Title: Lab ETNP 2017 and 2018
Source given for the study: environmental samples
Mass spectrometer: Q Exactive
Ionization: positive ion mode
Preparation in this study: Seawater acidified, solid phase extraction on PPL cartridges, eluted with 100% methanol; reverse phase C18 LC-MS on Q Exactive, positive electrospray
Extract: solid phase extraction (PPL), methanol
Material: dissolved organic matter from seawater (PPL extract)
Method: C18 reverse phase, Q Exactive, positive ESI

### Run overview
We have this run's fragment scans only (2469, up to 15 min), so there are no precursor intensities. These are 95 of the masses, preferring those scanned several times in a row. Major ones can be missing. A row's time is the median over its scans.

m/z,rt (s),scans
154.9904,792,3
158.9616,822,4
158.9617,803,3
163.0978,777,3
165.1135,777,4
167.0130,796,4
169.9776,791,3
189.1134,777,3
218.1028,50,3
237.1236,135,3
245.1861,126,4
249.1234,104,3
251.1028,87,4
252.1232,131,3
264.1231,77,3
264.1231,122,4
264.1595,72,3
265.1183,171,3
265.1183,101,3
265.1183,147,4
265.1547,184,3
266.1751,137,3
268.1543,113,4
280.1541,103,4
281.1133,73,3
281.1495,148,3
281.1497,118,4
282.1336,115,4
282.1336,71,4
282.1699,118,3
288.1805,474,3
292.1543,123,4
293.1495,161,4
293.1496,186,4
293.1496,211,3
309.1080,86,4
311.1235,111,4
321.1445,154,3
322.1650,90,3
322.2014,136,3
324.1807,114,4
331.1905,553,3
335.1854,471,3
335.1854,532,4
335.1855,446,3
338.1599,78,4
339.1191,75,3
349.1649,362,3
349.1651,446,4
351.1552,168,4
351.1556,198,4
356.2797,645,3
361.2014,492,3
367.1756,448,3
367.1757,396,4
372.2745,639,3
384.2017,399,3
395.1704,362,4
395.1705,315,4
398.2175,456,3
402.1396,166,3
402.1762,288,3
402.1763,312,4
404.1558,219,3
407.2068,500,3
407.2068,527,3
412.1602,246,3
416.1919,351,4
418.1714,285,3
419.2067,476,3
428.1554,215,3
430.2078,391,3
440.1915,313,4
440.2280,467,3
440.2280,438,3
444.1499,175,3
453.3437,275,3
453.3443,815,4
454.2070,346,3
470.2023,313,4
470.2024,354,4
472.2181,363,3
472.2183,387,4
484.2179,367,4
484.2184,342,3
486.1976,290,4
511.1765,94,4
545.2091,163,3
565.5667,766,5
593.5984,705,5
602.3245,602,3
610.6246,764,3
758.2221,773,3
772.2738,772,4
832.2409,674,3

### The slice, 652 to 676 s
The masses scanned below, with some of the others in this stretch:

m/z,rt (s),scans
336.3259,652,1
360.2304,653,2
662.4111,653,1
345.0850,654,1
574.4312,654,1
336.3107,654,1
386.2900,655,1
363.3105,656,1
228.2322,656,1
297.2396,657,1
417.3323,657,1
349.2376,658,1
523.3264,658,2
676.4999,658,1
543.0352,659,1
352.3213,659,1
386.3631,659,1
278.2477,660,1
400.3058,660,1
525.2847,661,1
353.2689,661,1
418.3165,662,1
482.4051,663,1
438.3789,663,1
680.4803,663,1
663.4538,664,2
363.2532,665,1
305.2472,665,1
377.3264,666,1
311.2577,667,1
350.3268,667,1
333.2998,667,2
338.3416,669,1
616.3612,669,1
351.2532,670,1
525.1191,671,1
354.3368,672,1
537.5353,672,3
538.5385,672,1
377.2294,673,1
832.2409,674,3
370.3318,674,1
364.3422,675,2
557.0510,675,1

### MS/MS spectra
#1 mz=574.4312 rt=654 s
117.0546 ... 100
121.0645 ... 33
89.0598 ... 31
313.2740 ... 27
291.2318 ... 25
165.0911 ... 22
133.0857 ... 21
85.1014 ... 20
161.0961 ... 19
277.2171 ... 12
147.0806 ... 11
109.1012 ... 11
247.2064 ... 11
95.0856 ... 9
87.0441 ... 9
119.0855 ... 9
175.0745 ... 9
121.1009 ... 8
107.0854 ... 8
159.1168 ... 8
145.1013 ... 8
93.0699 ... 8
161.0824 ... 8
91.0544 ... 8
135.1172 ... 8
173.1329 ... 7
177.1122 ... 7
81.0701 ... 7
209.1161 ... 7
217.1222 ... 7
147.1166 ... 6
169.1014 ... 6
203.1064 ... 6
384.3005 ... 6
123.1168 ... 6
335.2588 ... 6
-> C31H60NO8+; most likely C31H56O8 as [M+NH4]+. No structure assigned. A better scan would help confirm this.
Annotated peaks:
  313.2740 C19H37O3+
  291.2318 C19H31O2+
  277.2171 C18H29O2+
  247.2064 C17H27O+
  217.1222 C14H17O2+
  203.1064 C13H15O2+
  175.0745 C11H11O2+
  173.1329 C13H17+
  169.1014 C13H13+
  165.0911 C10H13O2+
  161.0961 C11H13O+
  159.1168 C12H15+
  147.1166 C11H15+
  147.0806 C10H11O+
  145.1013 C11H13+
  135.1172 C10H15+
  123.1168 C9H15+
  121.1009 C9H13+
  121.0645 C8H9O+
  119.0855 C9H11+
  117.0546 C5H9O3+
  109.1012 C8H13+
  107.0854 C8H11+
  95.0856 C7H11+
  93.0699 C7H9+
  91.0544 C7H7+
  87.0441 C4H7O2+
  85.1014 C6H13+
  81.0701 C6H9+

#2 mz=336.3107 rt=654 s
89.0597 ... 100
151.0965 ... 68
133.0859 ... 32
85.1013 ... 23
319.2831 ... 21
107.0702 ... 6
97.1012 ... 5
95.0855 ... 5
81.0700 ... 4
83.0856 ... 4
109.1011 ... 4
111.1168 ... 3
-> [M+NH4]+ of C18H38O4; probably Triethylene Glycol Monododecyl Ether, CCCCCCCCCCCCOCCOCCOCCO or a near isomer. Likely class: Organooxygen compounds.
Annotated peaks:
  319.2831 C18H39O4+ loss of NH3
  151.0965 C6H15O4+
  107.0702 C4H11O3+
  97.1012 C7H13+
  95.0855 C7H11+
  85.1013 C6H13+
  83.0856 C6H11+
  81.0700 C6H9+

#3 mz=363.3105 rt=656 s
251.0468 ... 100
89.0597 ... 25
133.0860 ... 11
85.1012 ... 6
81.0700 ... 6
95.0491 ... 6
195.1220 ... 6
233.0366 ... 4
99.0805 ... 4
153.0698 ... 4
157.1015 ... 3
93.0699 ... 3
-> Ion formula C20H43O5+; adduct and structure open.

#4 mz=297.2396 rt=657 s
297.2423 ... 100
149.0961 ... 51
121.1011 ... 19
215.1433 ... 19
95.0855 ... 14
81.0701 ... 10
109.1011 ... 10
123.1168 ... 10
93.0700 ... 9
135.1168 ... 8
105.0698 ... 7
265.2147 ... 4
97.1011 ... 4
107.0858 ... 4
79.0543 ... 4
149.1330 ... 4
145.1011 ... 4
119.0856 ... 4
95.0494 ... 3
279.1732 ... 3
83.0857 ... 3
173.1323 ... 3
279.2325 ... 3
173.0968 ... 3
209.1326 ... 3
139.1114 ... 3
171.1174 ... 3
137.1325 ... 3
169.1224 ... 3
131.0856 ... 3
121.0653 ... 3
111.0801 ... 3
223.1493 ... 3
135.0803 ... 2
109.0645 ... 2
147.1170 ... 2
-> Fragments with one fitting formula: 97.1011 C7H13+, 95.0855 C7H11+, 95.0494 C6H7O+, 93.0700 C7H9+, 83.0857 C6H11+, 81.0701 C6H9+, 79.0543 C6H7+.

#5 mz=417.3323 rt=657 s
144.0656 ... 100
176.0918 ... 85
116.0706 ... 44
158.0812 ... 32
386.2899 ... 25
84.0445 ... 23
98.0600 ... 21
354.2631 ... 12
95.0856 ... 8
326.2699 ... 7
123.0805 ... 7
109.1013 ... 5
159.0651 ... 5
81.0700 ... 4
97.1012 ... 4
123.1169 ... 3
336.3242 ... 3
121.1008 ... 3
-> Tentative composition C22H45N2O5+.
Annotated peaks:
  386.2899 C21H40NO5+ loss of CH5N
  354.2631 C20H36NO4+
  326.2699 C19H36NO3+ loss of C3H9NO2
  176.0918 C7H14NO4+
  159.0651 C7H11O4+
  158.0812 C7H12NO3+
  144.0656 C6H10NO3+
  123.0805 C8H11O+
  116.0706 C5H10NO2+
  109.1013 C8H13+
  98.0600 C5H8NO+
  95.0856 C7H11+
  84.0445 C4H6NO+

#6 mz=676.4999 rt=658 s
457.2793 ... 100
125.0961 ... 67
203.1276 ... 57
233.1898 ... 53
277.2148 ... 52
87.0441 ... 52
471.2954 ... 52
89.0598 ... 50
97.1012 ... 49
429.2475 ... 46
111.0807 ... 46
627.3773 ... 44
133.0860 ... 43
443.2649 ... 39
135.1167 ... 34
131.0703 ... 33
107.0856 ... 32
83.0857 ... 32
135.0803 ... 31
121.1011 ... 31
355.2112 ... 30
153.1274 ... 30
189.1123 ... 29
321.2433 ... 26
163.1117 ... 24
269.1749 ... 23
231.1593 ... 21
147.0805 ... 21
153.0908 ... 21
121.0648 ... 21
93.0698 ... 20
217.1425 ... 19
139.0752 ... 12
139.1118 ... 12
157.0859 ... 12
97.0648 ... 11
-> C36H70NO10+; most likely C36H66O10 as [M+NH4]+. No structure assigned. A better scan would help confirm this.
Structure candidates for C36H66O10 [M+NH4]+, most likely first:
  CCCCCCCCCCCCc1ccc(OCCOCCOCCOCCOCCOCCOCCOCCOCCO)cc1 6%
  CCCCOCCOCCOCCOCCOCCOCCOCCOCCOCCOc1ccc(C(C)(C)CC(C)(C)C)cc1 (in silico) 4%
  CCCCCCCCc1ccc(OCCOCCOCCOCCOCCOCCOCCOCCOCCOCCCC)cc1 3%
  other 87%
Annotated peaks:
  355.2112 C19H31O6+
  321.2433 C20H33O3+
  269.1749 C15H25O4+
  233.1898 C16H25O+
  231.1593 C12H23O4+
  217.1425 C11H21O4+
  203.1276 C10H19O4+
  189.1123 C9H17O4+
  163.1117 C11H15O+
  157.0859 C8H13O3+
  153.1274 C10H17O+
  153.0908 C9H13O2+
  147.0805 C10H11O+
  139.1118 C9H15O+
  139.0752 C8H11O2+
  135.1167 C10H15+
  135.0803 C9H11O+
  131.0703 C6H11O3+
  125.0961 C8H13O+
  121.1011 C9H13+
  121.0648 C8H9O+
  111.0807 C7H11O+
  107.0856 C8H11+
  97.1012 C7H13+
  97.0648 C6H9O+
  93.0698 C7H9+
  87.0441 C4H7O2+
  83.0857 C6H11+

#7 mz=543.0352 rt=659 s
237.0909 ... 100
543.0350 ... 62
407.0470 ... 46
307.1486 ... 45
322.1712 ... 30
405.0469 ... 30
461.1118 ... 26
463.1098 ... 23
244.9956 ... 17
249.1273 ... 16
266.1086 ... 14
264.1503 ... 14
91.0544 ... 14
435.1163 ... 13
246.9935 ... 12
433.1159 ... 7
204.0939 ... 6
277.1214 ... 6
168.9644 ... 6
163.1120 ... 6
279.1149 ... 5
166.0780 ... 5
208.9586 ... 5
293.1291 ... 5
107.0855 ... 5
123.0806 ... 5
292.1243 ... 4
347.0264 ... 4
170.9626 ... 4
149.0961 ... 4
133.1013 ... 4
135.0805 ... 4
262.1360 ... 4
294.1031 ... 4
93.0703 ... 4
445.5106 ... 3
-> Fragments with one fitting formula: 163.1120 C11H15O+, 91.0544 C7H7+.

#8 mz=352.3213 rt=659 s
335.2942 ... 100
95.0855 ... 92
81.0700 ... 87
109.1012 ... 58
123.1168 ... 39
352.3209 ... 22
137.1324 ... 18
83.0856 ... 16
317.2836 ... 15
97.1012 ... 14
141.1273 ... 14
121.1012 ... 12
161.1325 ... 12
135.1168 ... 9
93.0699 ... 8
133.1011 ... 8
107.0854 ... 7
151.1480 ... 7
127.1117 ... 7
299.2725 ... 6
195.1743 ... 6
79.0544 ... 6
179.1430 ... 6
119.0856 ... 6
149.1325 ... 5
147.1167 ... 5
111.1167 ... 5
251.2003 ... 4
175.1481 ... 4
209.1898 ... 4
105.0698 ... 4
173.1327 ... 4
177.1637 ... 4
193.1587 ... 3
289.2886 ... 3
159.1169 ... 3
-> Tentatively the lipid FA 22:3 (C22H38O2, [M+NH4]+).
Annotated peaks:
  352.3209 precursor
  335.2942 C22H39O2+ loss of NH3
  317.2836 C22H37O+ loss of H2O + NH3
  299.2725 C22H35+ loss of 2 H2O + NH3
  251.2003 C16H27O2+
  209.1898 C14H25O+
  195.1743 C13H23O+
  179.1430 C12H19O+
  175.1481 C13H19+
  161.1325 C12H17+
  151.1480 C11H19+
  149.1325 C11H17+
  147.1167 C11H15+
  141.1273 C9H17O+
  137.1324 C10H17+
  135.1168 C10H15+
  133.1011 C10H13+
  127.1117 C8H15O+
  123.1168 C9H15+
  121.1012 C9H13+
  119.0856 C9H11+
  111.1167 C8H15+
  109.1012 C8H13+
  107.0854 C8H11+
  105.0698 C8H9+
  97.1012 C7H13+
  95.0855 C7H11+
  93.0699 C7H9+
  83.0856 C6H11+
  81.0700 C6H9+
  79.0544 C6H7+

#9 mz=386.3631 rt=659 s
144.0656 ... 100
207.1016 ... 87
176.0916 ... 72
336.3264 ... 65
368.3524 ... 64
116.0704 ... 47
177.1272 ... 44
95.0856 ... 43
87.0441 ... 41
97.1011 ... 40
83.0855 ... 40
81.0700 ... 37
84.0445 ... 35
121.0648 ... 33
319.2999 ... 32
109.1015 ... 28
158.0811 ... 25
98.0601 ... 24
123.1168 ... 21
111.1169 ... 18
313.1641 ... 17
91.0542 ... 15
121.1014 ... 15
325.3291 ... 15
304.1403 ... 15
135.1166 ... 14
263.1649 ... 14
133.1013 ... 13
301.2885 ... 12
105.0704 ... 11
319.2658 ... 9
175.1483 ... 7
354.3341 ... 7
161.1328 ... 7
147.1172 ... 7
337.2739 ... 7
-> Tentative composition C23H48NO3+. A better scan would help confirm this.
Annotated peaks:
  368.3524 C23H46NO2+ loss of H2O
  336.3264 C22H42NO+
  319.2999 C22H39O+
  301.2885 C22H37+
  177.1272 C12H17O+
  175.1483 C13H19+
  161.1328 C12H17+
  147.1172 C11H15+
  135.1166 C10H15+
  133.1013 C10H13+
  123.1168 C9H15+
  121.1014 C9H13+
  121.0648 C8H9O+
  116.0704 C5H10NO2+
  111.1169 C8H15+
  109.1015 C8H13+
  105.0704 C8H9+
  98.0601 C5H8NO+
  97.1011 C7H13+
  95.0856 C7H11+
  91.0542 C7H7+
  87.0441 C4H7O2+
  84.0445 C4H6NO+
  83.0855 C6H11+
  81.0700 C6H9+

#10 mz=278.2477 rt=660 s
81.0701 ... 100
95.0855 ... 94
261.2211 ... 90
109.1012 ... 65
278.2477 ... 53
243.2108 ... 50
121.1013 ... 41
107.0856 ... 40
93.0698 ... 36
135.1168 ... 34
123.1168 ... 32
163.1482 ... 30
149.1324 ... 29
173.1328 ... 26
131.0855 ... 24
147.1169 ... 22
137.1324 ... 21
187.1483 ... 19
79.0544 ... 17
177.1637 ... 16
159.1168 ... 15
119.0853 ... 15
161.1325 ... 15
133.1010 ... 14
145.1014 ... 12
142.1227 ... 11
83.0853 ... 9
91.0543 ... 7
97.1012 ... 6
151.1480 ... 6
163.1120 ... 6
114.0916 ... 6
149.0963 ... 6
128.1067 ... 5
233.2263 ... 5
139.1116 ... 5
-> Probably FA 18:3 amide, C18H31NO, as [M+H]+.
Annotated peaks:
  278.2477 precursor
  261.2211 C18H29O+ loss of NH3
  243.2108 C18H27+ loss of H2O + NH3
  233.2263 C17H29+ loss of CH3NO
  177.1637 C13H21+
  163.1482 C12H19+
  163.1120 C11H15O+
  161.1325 C12H17+
  151.1480 C11H19+
  149.1324 C11H17+
  149.0963 C10H13O+
  147.1169 C11H15+
  145.1014 C11H13+
  142.1227 C8H16NO+
  139.1116 C9H15O+
  137.1324 C10H17+
  135.1168 C10H15+
  133.1010 C10H13+
  131.0855 C10H11+
  128.1067 C7H14NO+
  123.1168 C9H15+
  121.1013 C9H13+
  119.0853 C9H11+
  114.0916 C6H12NO+
  109.1012 C8H13+
  107.0856 C8H11+
  97.1012 C7H13+
  95.0855 C7H11+
  93.0698 C7H9+
  91.0543 C7H7+
  83.0853 C6H11+
  81.0701 C6H9+
  79.0544 C6H7+

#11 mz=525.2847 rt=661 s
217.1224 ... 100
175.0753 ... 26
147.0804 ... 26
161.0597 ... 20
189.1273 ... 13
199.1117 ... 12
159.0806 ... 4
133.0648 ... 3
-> Formula only (level 4): ion C31H41O7+; adduct uncertain.
Annotated peaks:
  217.1224 C14H17O2+
  199.1117 C14H15O+
  189.1273 C13H17O+
  175.0753 C11H11O2+
  161.0597 C10H9O2+
  159.0806 C11H11O+
  147.0804 C10H11O+

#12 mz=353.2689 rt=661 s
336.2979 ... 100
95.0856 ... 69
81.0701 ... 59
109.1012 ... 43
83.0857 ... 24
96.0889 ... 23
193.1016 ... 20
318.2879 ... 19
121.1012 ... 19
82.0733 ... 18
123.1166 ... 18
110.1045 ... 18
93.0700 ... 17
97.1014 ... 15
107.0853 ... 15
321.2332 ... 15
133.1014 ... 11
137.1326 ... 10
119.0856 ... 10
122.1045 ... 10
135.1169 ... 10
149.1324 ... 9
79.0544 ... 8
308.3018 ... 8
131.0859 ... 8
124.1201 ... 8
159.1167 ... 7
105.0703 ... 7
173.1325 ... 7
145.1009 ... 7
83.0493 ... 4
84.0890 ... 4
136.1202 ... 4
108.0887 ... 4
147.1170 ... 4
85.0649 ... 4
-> C21H37O4+; most likely C21H36O4 as [M+H]+. No structure assigned.
Annotated peaks:
  173.1325 C13H17+
  159.1167 C12H15+
  149.1324 C11H17+
  147.1170 C11H15+
  145.1009 C11H13+
  137.1326 C10H17+
  135.1169 C10H15+
  133.1014 C10H13+
  131.0859 C10H11+
  123.1166 C9H15+
  121.1012 C9H13+
  119.0856 C9H11+
  109.1012 C8H13+
  107.0853 C8H11+
  105.0703 C8H9+
  97.1014 C7H13+
  95.0856 C7H11+
  93.0700 C7H9+
  83.0857 C6H11+
  83.0493 C5H7O+
  81.0701 C6H9+
  79.0544 C6H7+

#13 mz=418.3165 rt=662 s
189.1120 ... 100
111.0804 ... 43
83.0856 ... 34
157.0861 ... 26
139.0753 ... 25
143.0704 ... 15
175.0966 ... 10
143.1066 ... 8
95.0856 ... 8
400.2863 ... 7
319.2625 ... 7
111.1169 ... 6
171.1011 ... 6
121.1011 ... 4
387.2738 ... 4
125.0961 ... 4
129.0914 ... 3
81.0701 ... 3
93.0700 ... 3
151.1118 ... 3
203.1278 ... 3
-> C22H44NO6+; most likely C22H40O6 as [M+NH4]+. No structure assigned.
Annotated peaks:
  319.2625 C21H35O2+
  189.1120 C9H17O4+
  175.0966 C8H15O4+
  171.1011 C9H15O3+
  157.0861 C8H13O3+
  143.1066 C8H15O2+
  143.0704 C7H11O3+
  139.0753 C8H11O2+
  111.1169 C8H15+
  111.0804 C7H11O+
  95.0856 C7H11+
  83.0856 C6H11+

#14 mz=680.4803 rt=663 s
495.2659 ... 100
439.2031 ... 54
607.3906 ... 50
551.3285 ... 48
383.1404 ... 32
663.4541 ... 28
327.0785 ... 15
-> Likely Tris(2,4-di-tert-butylphenyl)phosphate, CC(C)(C)c1ccc(OP(=O)(Oc2ccc(C(C)(C)C)cc2C(C)(C)C)Oc2ccc(C(C)(C)C)cc2C(C)(C)C)c(C(C)(C)C)c1 (C42H63O4P, [M+NH4]+). Likely class: Organic phosphoric acids and derivatives.
Structure candidates for C42H63O4P [M+NH4]+, most likely first:
  Tris(2,4-di-tert-butylphenyl)phosphate, CC(C)(C)c1ccc(OP(=O)(Oc2ccc(C(C)(C)C)cc2C(C)(C)C)Oc2ccc(C(C)(C)C)cc2C(C)(C)C)c(C(C)(C)C)c1 84%
  other 16%
Annotated peaks:
  663.4541 C42H64O4P+ loss of NH3
  607.3906 C38H56O4P+ loss of C4H11N
  551.3285 C34H48O4P+
  495.2659 C30H40O4P+
  439.2031 C26H32O4P+
  383.1404 C22H24O4P+
  327.0785 C18H16O4P+

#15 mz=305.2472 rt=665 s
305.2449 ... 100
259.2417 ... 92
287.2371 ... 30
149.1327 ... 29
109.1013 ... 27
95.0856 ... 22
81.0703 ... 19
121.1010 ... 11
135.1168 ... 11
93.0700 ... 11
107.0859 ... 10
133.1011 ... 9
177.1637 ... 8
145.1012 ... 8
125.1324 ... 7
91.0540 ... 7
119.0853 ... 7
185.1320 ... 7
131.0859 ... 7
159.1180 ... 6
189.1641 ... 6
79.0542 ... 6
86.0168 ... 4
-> Formula C20H32O2, ion [M+H]+. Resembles copalic acid (C=C1CCC2C(C)(C)CCCC2(C)C1CCC(C)=CC(=O)O) but not peak for peak; possibly an isomer. Compound class: Lipids and lipid-like molecules > Prenol lipids.
Annotated peaks:
  305.2449 precursor
  287.2371 C20H31O+ loss of H2O
  259.2417 C19H31+ loss of CH2O2
  189.1641 C14H21+
  177.1637 C13H21+
  149.1327 C11H17+
  145.1012 C11H13+
  135.1168 C10H15+
  133.1011 C10H13+
  131.0859 C10H11+
  121.1010 C9H13+
  119.0853 C9H11+
  109.1013 C8H13+
  107.0859 C8H11+
  95.0856 C7H11+
  93.0700 C7H9+
  91.0540 C7H7+
  81.0703 C6H9+
  79.0542 C6H7+

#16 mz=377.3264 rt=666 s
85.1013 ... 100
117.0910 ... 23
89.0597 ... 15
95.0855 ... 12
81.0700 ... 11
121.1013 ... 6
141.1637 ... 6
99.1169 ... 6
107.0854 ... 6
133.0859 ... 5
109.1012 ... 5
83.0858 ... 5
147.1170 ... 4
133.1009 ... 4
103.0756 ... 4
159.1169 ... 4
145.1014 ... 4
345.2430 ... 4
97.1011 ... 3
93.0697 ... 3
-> C21H45O5+; most likely C21H44O5 as [M+H]+. No structure assigned. Likely class: Organooxygen compounds. A better scan would help confirm this.
Structure candidates for C21H44O5 [M+H]+, most likely first:
  2-[2-[2-(2-tridecoxyethoxy)ethoxy]ethoxy]ethanol, CCCCCCCCCCCCCOCCOCCOCCOCCO 42%
  2-[2-[2-[2-(11-methyldodecoxy)ethoxy]ethoxy]ethoxy]ethanol, CC(C)CCCCCCCCCCOCCOCCOCCOCCO 3%
  other 55%
Annotated peaks:
  147.1170 C11H15+
  141.1637 C10H21+
  121.1013 C9H13+
  117.0910 C6H13O2+
  109.1012 C8H13+
  107.0854 C8H11+
  99.1169 C7H15+
  95.0855 C7H11+
  85.1013 C6H13+
  83.0858 C6H11+
  81.0700 C6H9+

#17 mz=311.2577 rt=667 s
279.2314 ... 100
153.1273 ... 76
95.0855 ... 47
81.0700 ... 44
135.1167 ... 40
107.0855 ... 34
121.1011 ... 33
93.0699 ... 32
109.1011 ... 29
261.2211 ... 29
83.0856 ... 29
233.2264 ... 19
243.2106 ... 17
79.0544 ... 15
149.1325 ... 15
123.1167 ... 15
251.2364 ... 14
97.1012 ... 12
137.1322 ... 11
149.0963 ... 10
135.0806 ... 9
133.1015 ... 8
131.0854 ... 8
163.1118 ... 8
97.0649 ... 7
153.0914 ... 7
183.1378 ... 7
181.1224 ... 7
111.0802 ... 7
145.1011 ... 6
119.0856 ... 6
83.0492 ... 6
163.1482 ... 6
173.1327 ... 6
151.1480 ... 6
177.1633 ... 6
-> Probably FA 18:2;O methyl ester, C19H34O3, as [M+H]+.
Annotated peaks:
  279.2314 C18H31O2+ loss of CH4O
  261.2211 C18H29O+
  251.2364 C17H31O+ loss of C2H4O2
  243.2106 C18H27+
  233.2264 C17H29+ loss of C2H6O3
  183.1378 C11H19O2+
  181.1224 C11H17O2+
  177.1633 C13H21+
  163.1482 C12H19+
  163.1118 C11H15O+
  153.1273 C10H17O+
  153.0914 C9H13O2+
  151.1480 C11H19+
  149.1325 C11H17+
  149.0963 C10H13O+
  145.1011 C11H13+
  137.1322 C10H17+
  135.1167 C10H15+
  135.0806 C9H11O+
  133.1015 C10H13+
  131.0854 C10H11+
  123.1167 C9H15+
  121.1011 C9H13+
  119.0856 C9H11+
  111.0802 C7H11O+
  109.1011 C8H13+
  107.0855 C8H11+
  97.1012 C7H13+
  97.0649 C6H9O+
  95.0855 C7H11+
  93.0699 C7H9+
  83.0856 C6H11+
  83.0492 C5H7O+
  81.0700 C6H9+
  79.0544 C6H7+

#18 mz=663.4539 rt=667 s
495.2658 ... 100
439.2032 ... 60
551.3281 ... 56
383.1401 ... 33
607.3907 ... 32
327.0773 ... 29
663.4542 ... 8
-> Elutes with scan 14, and the two masses fit one molecule, C42H63O4P, as [M+NH4]+ there and [M+H]+ here. C42H63O4P, seen as [M+H]+. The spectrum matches Tris(2,4-di-tert-butylphenyl)phosphate, CC(C)(C)c1ccc(OP(=O)(Oc2ccc(C(C)(C)C)cc2C(C)(C)C)Oc2ccc(C(C)(C)C)cc2C(C)(C)C)c(C(C)(C)C)c1 (MSI level 2). No standard was run, so an isomer is possible. Class: Organic acids and derivatives > Organic phosphoric acids and derivatives.
Annotated peaks:
  663.4542 precursor
  607.3907 C38H56O4P+ loss of C4H8
  551.3281 C34H48O4P+
  495.2658 C30H40O4P+
  439.2032 C26H32O4P+
  383.1401 C22H24O4P+

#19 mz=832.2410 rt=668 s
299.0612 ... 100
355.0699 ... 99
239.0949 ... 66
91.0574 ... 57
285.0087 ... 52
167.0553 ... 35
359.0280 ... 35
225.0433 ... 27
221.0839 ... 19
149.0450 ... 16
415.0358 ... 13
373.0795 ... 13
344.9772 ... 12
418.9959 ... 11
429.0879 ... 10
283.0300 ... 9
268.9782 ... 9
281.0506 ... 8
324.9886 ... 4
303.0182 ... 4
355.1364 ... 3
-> Reads as siloxane background ion.

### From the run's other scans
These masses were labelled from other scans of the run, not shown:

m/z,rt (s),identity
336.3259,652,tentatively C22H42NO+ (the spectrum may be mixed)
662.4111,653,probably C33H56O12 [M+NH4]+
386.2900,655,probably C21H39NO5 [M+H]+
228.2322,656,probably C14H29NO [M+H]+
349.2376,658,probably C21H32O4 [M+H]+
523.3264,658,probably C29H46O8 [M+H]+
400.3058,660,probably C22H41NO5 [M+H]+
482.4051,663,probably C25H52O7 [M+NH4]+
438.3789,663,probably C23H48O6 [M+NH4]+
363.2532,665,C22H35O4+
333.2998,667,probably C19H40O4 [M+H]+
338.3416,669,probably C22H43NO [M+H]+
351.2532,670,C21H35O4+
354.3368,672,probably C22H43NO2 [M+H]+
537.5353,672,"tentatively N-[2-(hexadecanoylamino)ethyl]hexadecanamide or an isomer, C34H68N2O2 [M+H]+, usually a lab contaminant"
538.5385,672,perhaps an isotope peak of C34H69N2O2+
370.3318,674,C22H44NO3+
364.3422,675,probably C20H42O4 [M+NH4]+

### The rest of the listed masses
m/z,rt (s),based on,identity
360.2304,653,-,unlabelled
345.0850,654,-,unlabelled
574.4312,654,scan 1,probably C31H56O8 [M+NH4]+
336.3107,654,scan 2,"likely Triethylene Glycol Monododecyl Ether or an isomer, C18H38O4 [M+NH4]+, usually a lab contaminant"
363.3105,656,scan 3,probably C20H43O5+
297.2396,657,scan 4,unlabelled
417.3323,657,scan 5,tentatively C22H45N2O5+
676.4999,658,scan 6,probably C36H66O10 [M+NH4]+
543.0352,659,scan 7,unlabelled
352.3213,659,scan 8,"tentatively FA 22:3, C22H38O2 [M+NH4]+"
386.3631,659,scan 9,tentatively C23H48NO3+
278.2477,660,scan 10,"likely FA 18:3 amide, C18H31NO [M+H]+"
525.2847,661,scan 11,C31H41O7+
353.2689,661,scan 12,probably C21H36O4 [M+H]+
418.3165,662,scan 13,probably C22H40O6 [M+NH4]+
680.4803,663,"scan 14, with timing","probably [M+NH4]+ of the molecule that gives 663.4538 (putatively Tris(2,4-di-tert-butylphenyl)phosphate), usually a lab contaminant"
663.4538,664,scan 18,"putatively Tris(2,4-di-tert-butylphenyl)phosphate, C42H63O4P [M+H]+, usually a lab contaminant"
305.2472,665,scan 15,"tentatively copalic acid or an isomer, C20H32O2 [M+H]+"
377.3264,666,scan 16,probably C21H44O5 [M+H]+
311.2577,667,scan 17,"likely FA 18:2;O methyl ester, C19H34O3 [M+H]+"
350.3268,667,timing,probably [M+NH4]+ of the molecule that gives 333.2998 (C19H40O4)
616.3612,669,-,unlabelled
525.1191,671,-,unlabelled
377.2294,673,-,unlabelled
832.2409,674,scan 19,probably a siloxane background ion
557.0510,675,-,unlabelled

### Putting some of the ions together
- At 664 s, 2 masses probably come from one molecule, putatively Tris(2,4-di-tert-butylphenyl)phosphate (C42H63O4P), usually a lab contaminant: 663.4538 [M+H]+ and 680.4803 [M+NH4]+.
- At 667 s, 2 masses probably come from one molecule, C19H40O4: 333.2998 [M+H]+ and 350.3268 [M+NH4]+.